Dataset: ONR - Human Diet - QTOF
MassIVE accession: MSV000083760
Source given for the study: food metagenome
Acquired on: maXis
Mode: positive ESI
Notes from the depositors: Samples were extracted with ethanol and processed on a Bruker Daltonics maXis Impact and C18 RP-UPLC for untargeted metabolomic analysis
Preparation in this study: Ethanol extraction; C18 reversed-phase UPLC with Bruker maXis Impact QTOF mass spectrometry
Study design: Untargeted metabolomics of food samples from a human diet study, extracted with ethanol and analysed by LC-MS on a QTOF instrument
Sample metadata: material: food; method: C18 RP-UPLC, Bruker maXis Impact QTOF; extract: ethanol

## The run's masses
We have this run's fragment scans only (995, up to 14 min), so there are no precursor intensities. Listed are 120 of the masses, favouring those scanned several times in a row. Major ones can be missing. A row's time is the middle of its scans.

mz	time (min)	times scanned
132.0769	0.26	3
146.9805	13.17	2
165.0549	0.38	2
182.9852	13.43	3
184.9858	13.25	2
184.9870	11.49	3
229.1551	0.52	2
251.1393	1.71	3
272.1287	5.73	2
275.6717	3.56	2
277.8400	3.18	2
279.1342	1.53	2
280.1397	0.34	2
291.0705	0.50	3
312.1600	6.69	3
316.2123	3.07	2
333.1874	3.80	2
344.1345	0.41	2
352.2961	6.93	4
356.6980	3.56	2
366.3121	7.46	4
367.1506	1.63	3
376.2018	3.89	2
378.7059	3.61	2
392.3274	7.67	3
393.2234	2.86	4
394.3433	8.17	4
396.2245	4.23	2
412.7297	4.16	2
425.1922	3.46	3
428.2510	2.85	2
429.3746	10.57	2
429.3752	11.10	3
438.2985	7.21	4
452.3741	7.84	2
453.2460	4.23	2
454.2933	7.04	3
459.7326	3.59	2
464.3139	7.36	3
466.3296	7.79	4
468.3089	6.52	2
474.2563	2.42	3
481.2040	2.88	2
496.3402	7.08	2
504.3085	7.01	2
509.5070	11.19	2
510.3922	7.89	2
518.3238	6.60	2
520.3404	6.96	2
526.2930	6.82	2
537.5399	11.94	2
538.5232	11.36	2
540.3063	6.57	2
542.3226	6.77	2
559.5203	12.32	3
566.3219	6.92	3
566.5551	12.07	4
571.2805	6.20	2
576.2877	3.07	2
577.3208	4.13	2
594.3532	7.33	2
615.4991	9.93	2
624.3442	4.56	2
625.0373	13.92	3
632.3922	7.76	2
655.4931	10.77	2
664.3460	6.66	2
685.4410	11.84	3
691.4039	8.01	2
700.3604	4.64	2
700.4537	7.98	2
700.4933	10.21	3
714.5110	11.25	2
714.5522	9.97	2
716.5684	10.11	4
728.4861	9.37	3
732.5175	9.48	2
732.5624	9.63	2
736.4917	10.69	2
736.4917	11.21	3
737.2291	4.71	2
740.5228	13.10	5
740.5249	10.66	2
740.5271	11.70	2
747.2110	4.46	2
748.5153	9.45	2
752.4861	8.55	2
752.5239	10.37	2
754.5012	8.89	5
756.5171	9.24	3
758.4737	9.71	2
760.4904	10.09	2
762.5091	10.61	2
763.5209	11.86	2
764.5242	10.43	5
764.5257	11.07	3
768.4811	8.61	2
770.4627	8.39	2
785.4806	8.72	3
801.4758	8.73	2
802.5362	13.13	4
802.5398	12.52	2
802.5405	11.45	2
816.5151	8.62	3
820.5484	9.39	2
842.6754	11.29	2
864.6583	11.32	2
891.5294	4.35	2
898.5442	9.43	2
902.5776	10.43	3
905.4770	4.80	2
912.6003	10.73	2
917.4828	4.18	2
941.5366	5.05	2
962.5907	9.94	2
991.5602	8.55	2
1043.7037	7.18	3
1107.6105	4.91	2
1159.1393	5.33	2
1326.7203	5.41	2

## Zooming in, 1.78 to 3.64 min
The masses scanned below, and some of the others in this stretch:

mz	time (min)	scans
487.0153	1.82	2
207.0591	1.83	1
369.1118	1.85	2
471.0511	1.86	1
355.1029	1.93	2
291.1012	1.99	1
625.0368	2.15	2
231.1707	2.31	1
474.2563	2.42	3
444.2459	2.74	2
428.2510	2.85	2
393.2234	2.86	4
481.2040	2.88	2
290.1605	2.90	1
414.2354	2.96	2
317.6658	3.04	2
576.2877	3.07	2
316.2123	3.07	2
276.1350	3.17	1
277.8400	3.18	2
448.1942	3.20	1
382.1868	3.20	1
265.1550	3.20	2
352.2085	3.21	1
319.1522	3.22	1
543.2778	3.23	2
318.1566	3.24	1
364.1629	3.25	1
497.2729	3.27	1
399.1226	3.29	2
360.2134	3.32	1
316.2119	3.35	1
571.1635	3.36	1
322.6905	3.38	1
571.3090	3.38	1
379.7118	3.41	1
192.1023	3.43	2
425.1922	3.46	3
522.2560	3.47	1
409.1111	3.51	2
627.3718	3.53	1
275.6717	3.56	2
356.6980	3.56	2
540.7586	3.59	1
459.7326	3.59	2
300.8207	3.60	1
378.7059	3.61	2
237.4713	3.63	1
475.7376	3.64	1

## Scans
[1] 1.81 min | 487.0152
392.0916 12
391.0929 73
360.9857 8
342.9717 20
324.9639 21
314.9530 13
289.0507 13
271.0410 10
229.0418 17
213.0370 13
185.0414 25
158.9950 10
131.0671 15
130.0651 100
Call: Precursor loses C6H10O5 to 324.9639. Fragments with one fitting formula: 130.0651 C9H8N+. Often a marker: 130.0651 (indole methylene); isomers are possible. No confident formula. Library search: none.

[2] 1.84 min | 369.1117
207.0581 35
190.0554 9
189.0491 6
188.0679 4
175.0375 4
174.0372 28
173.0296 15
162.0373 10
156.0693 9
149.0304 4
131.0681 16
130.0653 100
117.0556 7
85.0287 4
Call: [M+H]+ of C16H20N2O6S, probably 3-Indolylmethyldesulfoglucosinolate, OCC1OC(SC(Cc2c[nH]c3ccccc23)=NO)C(O)C(O)C1O. Confidence 0.75.
Chance of each structure for C16H20N2O6S [M+H]+:
- 0.75 3-Indolylmethyldesulfoglucosinolate, OCC1OC(SC(Cc2c[nH]c3ccccc23)=NO)C(O)C(O)C1O
- 0.25 not listed
Peak assignments:
- 189.0491 = C10H9N2S+
- 174.0372 = C10H8NS+
- 173.0296 = C10H7NS+•
- 162.0373 = C9H8NS+
- 130.0653 = C9H8N+ indolylmethyl (quinolinium)
- 117.0556 = C5H9O3+

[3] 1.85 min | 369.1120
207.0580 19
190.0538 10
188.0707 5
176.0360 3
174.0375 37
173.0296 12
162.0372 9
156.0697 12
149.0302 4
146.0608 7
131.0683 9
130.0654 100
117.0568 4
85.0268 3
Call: [M+H]+ of C16H20N2O6S, probably 3-Indolylmethyldesulfoglucosinolate, OCC1OC(SC(Cc2c[nH]c3ccccc23)=NO)C(O)C(O)C1O. Confidence 0.74.
Chance of each structure for C16H20N2O6S [M+H]+:
- 0.74 3-Indolylmethyldesulfoglucosinolate, OCC1OC(SC(Cc2c[nH]c3ccccc23)=NO)C(O)C(O)C1O
- 0.26 not listed
Peak assignments:
- 190.0538 = C7H12NO3S+
- 188.0707 = C11H10NO2+
- 174.0375 = C10H8NS+
- 173.0296 = C10H7NS+•
- 162.0372 = C9H8NS+
- 146.0608 = C9H8NO+
- 130.0654 = C9H8N+ indolylmethyl (quinolinium)

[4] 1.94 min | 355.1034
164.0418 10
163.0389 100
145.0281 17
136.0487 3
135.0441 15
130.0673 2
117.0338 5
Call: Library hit: Chlorogenic Acid; C16H18O9; [M+H]+; Oc1ccc(C=CC(=O)OC2CC(O)(C(=O)O)CC(O)C2O)cc1O. The spectrum does not separate it from Cryptochlorogenic acid (O=C(C=Cc1ccc(O)c(O)c1)OC1C(O)CC(O)(C(=O)O)CC1O).
Peak assignments:
- 163.0389 = C9H7O3+
- 145.0281 = C9H5O2+
- 135.0441 = C8H7O2+
- 117.0338 = C8H5O+

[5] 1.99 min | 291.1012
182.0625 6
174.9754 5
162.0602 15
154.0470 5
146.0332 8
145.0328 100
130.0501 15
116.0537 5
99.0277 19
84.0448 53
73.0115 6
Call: [M+H]+ of C11H18N2O5S; best candidate, uncertain: CC=CSCC(NC(=O)CCC(N)C(=O)O)C(=O)O. Confidence 0.64. Class: Carboxylic acids and derivatives.
Chance of each structure for C11H18N2O5S [M+H]+:
- 0.64 CC=CSCC(NC(=O)CCC(N)C(=O)O)C(=O)O
- 0.36 not listed
Peak assignments:
- 145.0328 = C6H9O2S+
- 130.0501 = C5H8NO3+
- 116.0537 = C5H10NS+
- 84.0448 = C4H6NO+
- 73.0115 = C3H5S+

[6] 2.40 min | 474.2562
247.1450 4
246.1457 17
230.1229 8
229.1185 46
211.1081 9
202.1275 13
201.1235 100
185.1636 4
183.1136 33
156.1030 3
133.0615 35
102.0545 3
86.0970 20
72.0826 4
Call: The ion is C20H36N5O8+. Confidence 1.00.
Peak assignments:
- 246.1457 = C10H20N3O4+
- 229.1185 = C10H17N2O4+
- 211.1081 = C10H15N2O3+
- 201.1235 = C9H17N2O3+
- 183.1136 = C9H15N2O2+
- 133.0615 = C4H9N2O3+
- 86.0970 = C5H12N+

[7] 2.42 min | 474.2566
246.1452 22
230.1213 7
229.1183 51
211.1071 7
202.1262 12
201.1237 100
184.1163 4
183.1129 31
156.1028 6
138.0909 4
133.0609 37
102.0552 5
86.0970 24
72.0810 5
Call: The ion is C20H36N5O8+. Confidence 1.00.
Peak assignments:
- 246.1452 = C10H20N3O4+
- 229.1183 = C10H17N2O4+
- 201.1237 = C9H17N2O3+
- 183.1129 = C9H15N2O2+
- 156.1028 = C8H14NO2+
- 133.0609 = C4H9N2O3+
- 102.0552 = C4H8NO2+
- 86.0970 = C5H12N+
- 72.0810 = C4H10N+

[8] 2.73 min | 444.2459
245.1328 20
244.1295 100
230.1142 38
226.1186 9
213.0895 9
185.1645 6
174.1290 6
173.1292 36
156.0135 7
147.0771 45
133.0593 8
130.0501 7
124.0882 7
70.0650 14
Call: Likely formula C19H33N5O7 ([M+H]+, ion C19H34N5O7+). Confidence 0.96.
Chance of each structure for C19H33N5O7 [M+H]+:
- 0.13 CCC(C)C(NC(=O)C(N)CO)C(=O)N1CCCC1C(=O)NC(CCC(N)=O)C(=O)O (in silico)
- 0.06 CC(C)CC(NC(=O)C(N)CO)C(=O)N1CCCC1C(=O)NC(CCC(N)=O)C(=O)O (in silico)
- 0.81 not listed
Peak assignments:
- 244.1295 = C10H18N3O4+
- 230.1142 = C9H16N3O4+
- 226.1186 = C10H16N3O3+
- 185.1645 = C10H21N2O+
- 174.1290 = C12H16N+
- 173.1292 = C8H17N2O2+
- 156.0135 = C2H6NO7+
- 147.0771 = C5H11N2O3+
- 130.0501 = C5H8NO3+
- 70.0650 = C4H8N+

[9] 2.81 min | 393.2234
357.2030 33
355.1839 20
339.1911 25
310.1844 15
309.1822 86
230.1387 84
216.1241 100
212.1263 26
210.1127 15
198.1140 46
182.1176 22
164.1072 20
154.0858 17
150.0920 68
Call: Likely formula C17H32N2O8 ([M+H]+, ion C17H33N2O8+). Confidence 0.96.
Peak assignments:
- 357.2030 = C17H29N2O6+ (2 H2O lost)
- 339.1911 = C17H27N2O5+ (3 H2O lost)
- 309.1822 = C16H25N2O4+
- 230.1387 = C11H20NO4+
- 216.1241 = C10H18NO4+
- 210.1127 = C11H16NO3+
- 182.1176 = C10H16NO2+
- 164.1072 = C10H14NO+
- 154.0858 = C8H12NO2+
- 150.0920 = C9H12NO+

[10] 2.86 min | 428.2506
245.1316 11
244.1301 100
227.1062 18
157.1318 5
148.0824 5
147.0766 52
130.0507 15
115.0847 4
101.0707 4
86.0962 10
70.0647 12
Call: Likely formula C19H33N5O6 ([M+H]+, ion C19H34N5O6+). Confidence 0.99. Class: Polypeptides.
Chance of each structure for C19H33N5O6 [M+H]+:
- 0.10 CCC(C)C(NC(=O)C(C)N)C(=O)N1CCCC1C(=O)NC(CCC(N)=O)C(=O)O (in silico)
- 0.07 CC(C)CC(NC(=O)C(C)N)C(=O)N1CCCC1C(=O)NC(CCC(N)=O)C(=O)O (in silico)
- 0.83 not listed
Peak assignments:
- 244.1301 = C10H18N3O4+
- 227.1062 = C13H13N3O+•
- 147.0766 = C5H11N2O3+
- 130.0507 = C5H8NO3+
- 86.0962 = C5H12N+
- 70.0647 = C4H8N+

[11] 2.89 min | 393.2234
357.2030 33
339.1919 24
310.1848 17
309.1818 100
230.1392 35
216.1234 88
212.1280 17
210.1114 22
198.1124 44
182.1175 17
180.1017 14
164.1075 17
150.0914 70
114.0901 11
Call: The ion is C17H33N2O8+. Confidence 0.98.
Peak assignments:
- 357.2030 = C17H29N2O6+ (2 H2O lost)
- 339.1919 = C17H27N2O5+ (3 H2O lost)
- 309.1818 = C16H25N2O4+
- 230.1392 = C11H20NO4+
- 216.1234 = C10H18NO4+
- 212.1280 = C11H18NO3+
- 198.1124 = C10H16NO3+
- 182.1175 = C10H16NO2+
- 180.1017 = C10H14NO2+
- 164.1075 = C10H14NO+
- 150.0914 = C9H12NO+

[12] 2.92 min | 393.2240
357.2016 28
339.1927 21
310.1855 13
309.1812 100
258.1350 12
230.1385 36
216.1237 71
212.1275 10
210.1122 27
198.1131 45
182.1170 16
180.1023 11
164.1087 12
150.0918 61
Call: Likely formula C17H32N2O8 ([M+H]+, ion C17H33N2O8+). Confidence 0.97.
Peak assignments:
- 357.2016 = C17H29N2O6+ (2 H2O lost)
- 339.1927 = C17H27N2O5+ (3 H2O lost)
- 309.1812 = C16H25N2O4+
- 258.1350 = C12H20NO5+
- 230.1385 = C11H20NO4+
- 216.1237 = C10H18NO4+
- 210.1122 = C11H16NO3+
- 198.1131 = C10H16NO3+
- 180.1023 = C10H14NO2+
- 150.0918 = C9H12NO+

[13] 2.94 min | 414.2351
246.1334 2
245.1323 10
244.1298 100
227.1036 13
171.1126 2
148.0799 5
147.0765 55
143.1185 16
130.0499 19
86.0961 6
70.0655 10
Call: Likely formula C18H31N5O6 ([M+H]+, ion C18H32N5O6+). Confidence 0.98. Class: Polypeptides.
Chance of each structure for C18H31N5O6 [M+H]+:
- 0.06 CC(C)CC(NC(=O)CN)C(=O)N1CCCC1C(=O)NC(CCC(N)=O)C(=O)O (in silico)
- 0.05 CCC(C)C(NC(=O)CN)C(=O)N1CCCC1C(=O)NC(CCC(N)=O)C(=O)O (in silico)
- 0.89 not listed
Peak assignments:
- 244.1298 = C10H18N3O4+
- 227.1036 = C10H15N2O4+
- 147.0765 = C5H11N2O3+
- 143.1185 = C7H15N2O+
- 130.0499 = C5H8NO3+
- 86.0961 = C5H12N+
- 70.0655 = C4H8N+

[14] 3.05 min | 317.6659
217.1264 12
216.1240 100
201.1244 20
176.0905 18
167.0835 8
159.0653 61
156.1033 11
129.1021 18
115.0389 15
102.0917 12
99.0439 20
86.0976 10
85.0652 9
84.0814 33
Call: Fragments with one fitting formula: 115.0389 C5H7O3+, 102.0917 C5H12NO+, 85.0652 C5H9O+, 84.0814 C5H10N+. Often a marker: 84.0814 (lysine or pipecolate immonium); isomers are possible. No confident formula. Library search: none.

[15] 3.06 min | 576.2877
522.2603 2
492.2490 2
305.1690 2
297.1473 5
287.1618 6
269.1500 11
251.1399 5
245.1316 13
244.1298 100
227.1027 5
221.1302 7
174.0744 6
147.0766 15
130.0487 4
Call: Tentative composition C24H42N5O11+. Confidence 0.83.
Peak assignments:
- 287.1618 = C13H23N2O5+
- 269.1500 = C13H21N2O4+
- 251.1399 = C13H19N2O3+
- 244.1298 = C10H18N3O4+
- 227.1027 = C10H15N2O4+
- 147.0766 = C5H11N2O3+

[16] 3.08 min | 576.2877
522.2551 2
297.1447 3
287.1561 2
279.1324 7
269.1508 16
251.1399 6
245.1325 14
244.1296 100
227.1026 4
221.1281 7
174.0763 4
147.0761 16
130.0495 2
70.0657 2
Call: Tentative composition C24H42N5O11+. Confidence 0.83.
Peak assignments:
- 269.1508 = C13H21N2O4+
- 251.1399 = C13H19N2O3+
- 244.1296 = C10H18N3O4+
- 227.1026 = C10H15N2O4+
- 174.0763 = C7H12NO4+
- 147.0761 = C5H11N2O3+

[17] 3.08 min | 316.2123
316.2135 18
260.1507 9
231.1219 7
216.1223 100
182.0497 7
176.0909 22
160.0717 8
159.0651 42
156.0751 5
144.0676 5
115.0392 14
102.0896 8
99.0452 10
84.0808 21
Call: The ion is C16H30NO5+. A better scan would help confirm this.

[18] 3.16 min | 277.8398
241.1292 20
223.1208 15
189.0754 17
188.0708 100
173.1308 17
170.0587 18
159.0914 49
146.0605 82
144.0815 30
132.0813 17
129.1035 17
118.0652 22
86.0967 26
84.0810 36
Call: No confident formula. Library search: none.

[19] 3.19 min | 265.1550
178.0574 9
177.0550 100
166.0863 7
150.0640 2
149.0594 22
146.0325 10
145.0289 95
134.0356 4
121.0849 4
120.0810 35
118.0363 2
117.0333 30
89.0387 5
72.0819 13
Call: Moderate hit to Feruloylputrescine, c1(C=CC(=O)NCCCCN)ccc(O)c(OC)c1; C14H20N2O3 as [M+H]+. The formula is firmer than the structure.
Peak assignments:
- 177.0550 = C10H9O3+ (C4H12N2 lost)
- 149.0594 = C9H9O2+
- 145.0289 = C9H5O2+
- 117.0333 = C8H5O+
- 89.0387 = C7H5+
- 72.0819 = C4H10N+

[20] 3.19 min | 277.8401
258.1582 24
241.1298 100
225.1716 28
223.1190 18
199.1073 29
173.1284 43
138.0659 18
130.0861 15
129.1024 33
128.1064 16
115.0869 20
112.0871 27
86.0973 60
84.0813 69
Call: No confident formula. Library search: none.

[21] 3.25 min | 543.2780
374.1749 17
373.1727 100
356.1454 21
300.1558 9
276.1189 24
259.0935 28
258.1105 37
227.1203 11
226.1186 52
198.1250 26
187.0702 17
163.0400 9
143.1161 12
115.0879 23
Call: Likely formula C23H38N6O9 ([M+H]+, ion C23H39N6O9+). Confidence 0.92.
Peak assignments:
- 373.1727 = C15H25N4O7+
- 356.1454 = C15H22N3O7+
- 300.1558 = C13H22N3O5+
- 276.1189 = C10H18N3O6+
- 258.1105 = C12H18O6+•
- 226.1186 = C10H16N3O3+
- 198.1250 = C9H16N3O2+
- 187.0702 = C5H9N5O3+•
- 163.0400 = C9H7O3+
- 115.0879 = C5H11N2O+

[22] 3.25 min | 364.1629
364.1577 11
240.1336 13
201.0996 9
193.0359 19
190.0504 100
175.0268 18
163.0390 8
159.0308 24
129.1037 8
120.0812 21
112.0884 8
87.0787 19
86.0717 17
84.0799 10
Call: Tentative composition C16H22N5O5+. Confidence 0.54.
Peak assignments:
- 201.0996 = C7H13N4O3+
- 193.0359 = C7H5N4O3+
- 190.0504 = C10H8NO3+
- 175.0268 = C9H5NO3+•
- 163.0390 = C9H7O3+
- 120.0812 = C8H10N+
- 86.0717 = C3H8N3+

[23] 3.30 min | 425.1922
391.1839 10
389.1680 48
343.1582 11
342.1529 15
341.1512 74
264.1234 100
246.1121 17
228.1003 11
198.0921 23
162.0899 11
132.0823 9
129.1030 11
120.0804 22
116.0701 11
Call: Likely formula C20H28N2O8 ([M+H]+, ion C20H29N2O8+). Confidence 0.96. Class: Carboxylic acids and derivatives.
Chance of each structure for C20H28N2O8 [M+H]+:
- 0.19 O=C(CNC(Cc1ccccc1)C(=O)N1CCCC1C(=O)O)C(O)C(O)C(O)CO (in silico)
- 0.04 O=C(O)C1CCCN1C(=O)C(Cc1ccccc1)NCC1(O)OC(CO)C(O)C1O (in silico)
- 0.77 not listed
Peak assignments:
- 341.1512 = C19H21N2O4+
- 264.1234 = C14H18NO4+
- 246.1121 = C14H16NO3+
- 228.1003 = C11H16O5+•
- 198.0921 = C13H12NO+
- 129.1030 = C6H13N2O+
- 120.0804 = C8H10N+
- 116.0701 = C5H10NO2+

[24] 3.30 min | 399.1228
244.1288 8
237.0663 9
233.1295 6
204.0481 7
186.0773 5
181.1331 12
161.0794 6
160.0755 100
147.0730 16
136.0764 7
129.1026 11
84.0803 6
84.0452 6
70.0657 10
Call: Likely formula C17H22N2O7S ([M+H]+, ion C17H23N2O7S+). A better scan would help confirm this. Confidence 0.92.
Chance of each structure for C17H22N2O7S [M+H]+:
- 0.44 COc1cccc2[nH]cc(CC(=NO)SC3OC(CO)C(O)C(O)C3O)c12
- 0.56 not listed
Peak assignments:
- 237.0663 = C14H9N2O2+
- 233.1295 = C13H17N2O2+
- 204.0481 = C11H10NOS+
- 186.0773 = C8H12NO4+
- 181.1331 = C10H17N2O+
- 160.0755 = C10H10NO+
- 136.0764 = C8H10NO+
- 129.1026 = C6H13N2O+
- 84.0803 = C5H10N+
- 84.0452 = C4H6NO+
- 70.0657 = C4H8N+

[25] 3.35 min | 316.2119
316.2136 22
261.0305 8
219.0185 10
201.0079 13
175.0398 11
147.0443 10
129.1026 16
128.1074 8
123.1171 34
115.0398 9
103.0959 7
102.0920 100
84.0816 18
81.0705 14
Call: Likely formula C16H29NO5 ([M+H]+, ion C16H30NO5+). Confidence 0.89.
Chance of each structure for C16H29NO5 [M+H]+:
- 0.10 COC(=O)CCC(=O)OCCN1C(C)(C)CC(O)CC1(C)C
- 0.04 CC1(C)CC(OC(=O)CCCC(=O)O)CC(C)(C)N1CCO (in silico)
- 0.04 COC(=O)CCC(=O)OC1CC(C)(C)N(CCO)C(C)(C)C1 (in silico)
- 0.82 not listed
Peak assignments:
- 316.2136 = C16H30NO5+ (precursor)
- 147.0443 = C9H7O2+
- 128.1074 = C7H14NO+
- 123.1171 = C9H15+
- 115.0398 = C5H7O3+
- 102.0920 = C5H12NO+
- 84.0816 = C5H10N+
- 81.0705 = C6H9+

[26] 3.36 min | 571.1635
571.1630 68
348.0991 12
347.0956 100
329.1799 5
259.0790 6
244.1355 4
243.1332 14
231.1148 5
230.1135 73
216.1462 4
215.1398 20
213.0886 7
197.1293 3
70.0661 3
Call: Tentative composition C23H32NaO15+. Confidence 0.76.
Peak assignments:
- 571.1630 = C23H32NaO15+ (precursor)
- 347.0956 = C12H20NaO10+
- 259.0790 = C9H16NaO7+
- 213.0886 = C12H14NaO2+

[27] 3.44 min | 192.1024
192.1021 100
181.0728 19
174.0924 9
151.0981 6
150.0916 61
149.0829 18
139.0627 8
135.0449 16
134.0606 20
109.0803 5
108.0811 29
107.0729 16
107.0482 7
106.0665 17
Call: The ion is C11H14NO2+. Confidence 1.00.
Peak assignments:
- 192.1021 = C11H14NO2+ (precursor)
- 174.0924 = C11H12NO+ (H2O lost)
- 150.0916 = C9H12NO+ (C2H2O lost)
- 139.0627 = C7H9NO2+•
- 135.0449 = C8H7O2+ (C3H7N lost)
- 134.0606 = C8H8NO+ (C3H6O lost)
- 108.0811 = C7H10N+ (C4H4O2 lost)
- 107.0729 = C7H9N+•

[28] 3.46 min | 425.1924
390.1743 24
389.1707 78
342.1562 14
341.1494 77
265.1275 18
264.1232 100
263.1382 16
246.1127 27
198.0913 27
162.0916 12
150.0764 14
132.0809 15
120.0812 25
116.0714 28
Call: Likely formula C20H28N2O8 ([M+H]+, ion C20H29N2O8+). Confidence 0.99. Class: Carboxylic acids and derivatives.
Chance of each structure for C20H28N2O8 [M+H]+:
- 0.19 O=C(CNC(Cc1ccccc1)C(=O)N1CCCC1C(=O)O)C(O)C(O)C(O)CO (in silico)
- 0.04 O=C(O)C1CCCN1C(=O)C(Cc1ccccc1)NCC1(O)OC(CO)C(O)C1O (in silico)
- 0.77 not listed
Peak assignments:
- 389.1707 = C20H25N2O6+ (2 H2O lost)
- 342.1562 = C16H24NO7+ (C4H5NO lost)
- 341.1494 = C19H21N2O4+
- 264.1232 = C14H18NO4+
- 246.1127 = C14H16NO3+
- 198.0913 = C13H12NO+
- 162.0916 = C10H12NO+
- 150.0764 = C5H12NO4+
- 132.0809 = C9H10N+
- 120.0812 = C8H10N+
- 116.0714 = C5H10NO2+

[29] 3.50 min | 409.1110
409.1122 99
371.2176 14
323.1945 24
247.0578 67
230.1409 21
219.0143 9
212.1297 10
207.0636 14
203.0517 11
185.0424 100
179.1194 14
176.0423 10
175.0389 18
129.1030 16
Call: Precursor loses C6H10O5 to 247.0578. Fragments with one fitting formula: 129.1030 C6H13N2O+. Ranked ion formulas (unconfirmed): C15H17N6O8+, score 0.11. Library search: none.

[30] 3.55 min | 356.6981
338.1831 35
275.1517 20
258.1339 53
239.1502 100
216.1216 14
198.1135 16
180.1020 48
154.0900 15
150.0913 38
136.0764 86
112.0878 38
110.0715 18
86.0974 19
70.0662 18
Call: Fragments with one fitting formula: 136.0764 C8H10NO+, 110.0715 C5H8N3+. Often a marker: 136.0764 (tyrosine immonium), 110.0715 (histidine immonium); isomers are possible. No confident formula. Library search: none.

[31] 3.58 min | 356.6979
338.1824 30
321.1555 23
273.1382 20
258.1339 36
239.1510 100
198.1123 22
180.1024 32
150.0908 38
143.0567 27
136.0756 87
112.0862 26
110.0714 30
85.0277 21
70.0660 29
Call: Fragments with one fitting formula: 110.0714 C5H8N3+, 70.0660 C4H8N+. Often a marker: 110.0714 (histidine immonium), 70.0660 (proline immonium); isomers are possible. No confident formula. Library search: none.

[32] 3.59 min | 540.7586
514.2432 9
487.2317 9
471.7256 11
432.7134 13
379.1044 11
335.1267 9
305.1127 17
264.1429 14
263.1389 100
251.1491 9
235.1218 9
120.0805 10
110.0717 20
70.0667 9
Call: Fragments with one fitting formula: 120.0805 C8H10N+, 110.0717 C5H8N3+. Often a marker: 110.0717 (histidine immonium); isomers are possible. No confident formula. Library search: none.

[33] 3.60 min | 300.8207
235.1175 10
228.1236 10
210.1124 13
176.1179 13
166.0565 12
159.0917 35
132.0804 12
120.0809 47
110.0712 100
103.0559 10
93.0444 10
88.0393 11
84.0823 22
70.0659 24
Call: Fragments with one fitting formula: 93.0444 C5H5N2+, 88.0393 C3H6NO2+, 70.0659 C4H8N+. Often a marker: 70.0659 (proline immonium); isomers are possible. No confident formula. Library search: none.

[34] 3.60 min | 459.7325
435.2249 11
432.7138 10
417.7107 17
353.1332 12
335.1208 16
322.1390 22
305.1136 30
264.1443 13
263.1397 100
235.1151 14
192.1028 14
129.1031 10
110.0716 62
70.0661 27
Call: Fragments with one fitting formula: 129.1031 C6H13N2O+, 110.0716 C5H8N3+. Often a marker: 110.0716 (histidine immonium); isomers are possible. No confident formula. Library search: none.

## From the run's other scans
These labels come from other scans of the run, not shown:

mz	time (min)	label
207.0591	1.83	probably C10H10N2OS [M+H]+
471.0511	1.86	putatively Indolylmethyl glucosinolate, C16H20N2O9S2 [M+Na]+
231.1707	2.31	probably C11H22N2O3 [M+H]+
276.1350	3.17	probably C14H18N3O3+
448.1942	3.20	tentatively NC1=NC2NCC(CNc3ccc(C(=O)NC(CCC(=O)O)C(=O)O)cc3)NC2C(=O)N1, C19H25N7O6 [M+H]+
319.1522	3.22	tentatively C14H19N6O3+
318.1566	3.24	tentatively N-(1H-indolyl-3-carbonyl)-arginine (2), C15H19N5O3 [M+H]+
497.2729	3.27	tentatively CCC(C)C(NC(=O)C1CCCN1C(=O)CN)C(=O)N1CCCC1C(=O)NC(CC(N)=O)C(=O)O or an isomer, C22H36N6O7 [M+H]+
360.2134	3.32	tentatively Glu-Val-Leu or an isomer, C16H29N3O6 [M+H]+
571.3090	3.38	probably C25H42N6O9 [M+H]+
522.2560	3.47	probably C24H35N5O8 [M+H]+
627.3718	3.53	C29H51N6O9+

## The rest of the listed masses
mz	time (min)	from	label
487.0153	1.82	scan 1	unlabelled
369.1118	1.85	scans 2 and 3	likely 3-Indolylmethyldesulfoglucosinolate, C16H20N2O6S [M+H]+
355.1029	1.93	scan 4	putatively Chlorogenic Acid or an isomer, C16H18O9 [M+H]+
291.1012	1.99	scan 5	tentatively CC=CSCC(NC(=O)CCC(N)C(=O)O)C(=O)O, C11H18N2O5S [M+H]+
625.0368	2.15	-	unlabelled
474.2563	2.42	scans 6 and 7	C20H36N5O8+
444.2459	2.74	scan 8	probably C19H33N5O7 [M+H]+
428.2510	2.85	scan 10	probably C19H33N5O6 [M+H]+
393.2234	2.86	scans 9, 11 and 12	probably C17H32N2O8 [M+H]+
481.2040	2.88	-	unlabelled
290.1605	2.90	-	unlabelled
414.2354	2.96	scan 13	probably C18H31N5O6 [M+H]+
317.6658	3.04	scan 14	unlabelled
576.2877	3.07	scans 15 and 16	tentatively C24H42N5O11+
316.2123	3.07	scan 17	probably C16H30NO5+
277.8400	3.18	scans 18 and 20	unlabelled
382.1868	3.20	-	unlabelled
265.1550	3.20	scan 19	tentatively Feruloylputrescine or an isomer, C14H20N2O3 [M+H]+
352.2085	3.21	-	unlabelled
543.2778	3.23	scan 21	probably C23H38N6O9 [M+H]+
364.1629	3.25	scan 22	tentatively C16H22N5O5+
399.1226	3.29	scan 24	probably C17H22N2O7S [M+H]+
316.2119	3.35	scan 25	probably C16H29NO5 [M+H]+
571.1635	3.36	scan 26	tentatively C23H32NaO15+
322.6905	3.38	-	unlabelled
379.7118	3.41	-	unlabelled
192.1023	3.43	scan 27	C11H14NO2+
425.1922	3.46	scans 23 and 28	probably C20H28N2O8 [M+H]+
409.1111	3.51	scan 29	unlabelled
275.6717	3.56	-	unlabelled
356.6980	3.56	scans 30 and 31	unlabelled
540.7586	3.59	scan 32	unlabelled
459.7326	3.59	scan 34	unlabelled
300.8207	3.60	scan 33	unlabelled
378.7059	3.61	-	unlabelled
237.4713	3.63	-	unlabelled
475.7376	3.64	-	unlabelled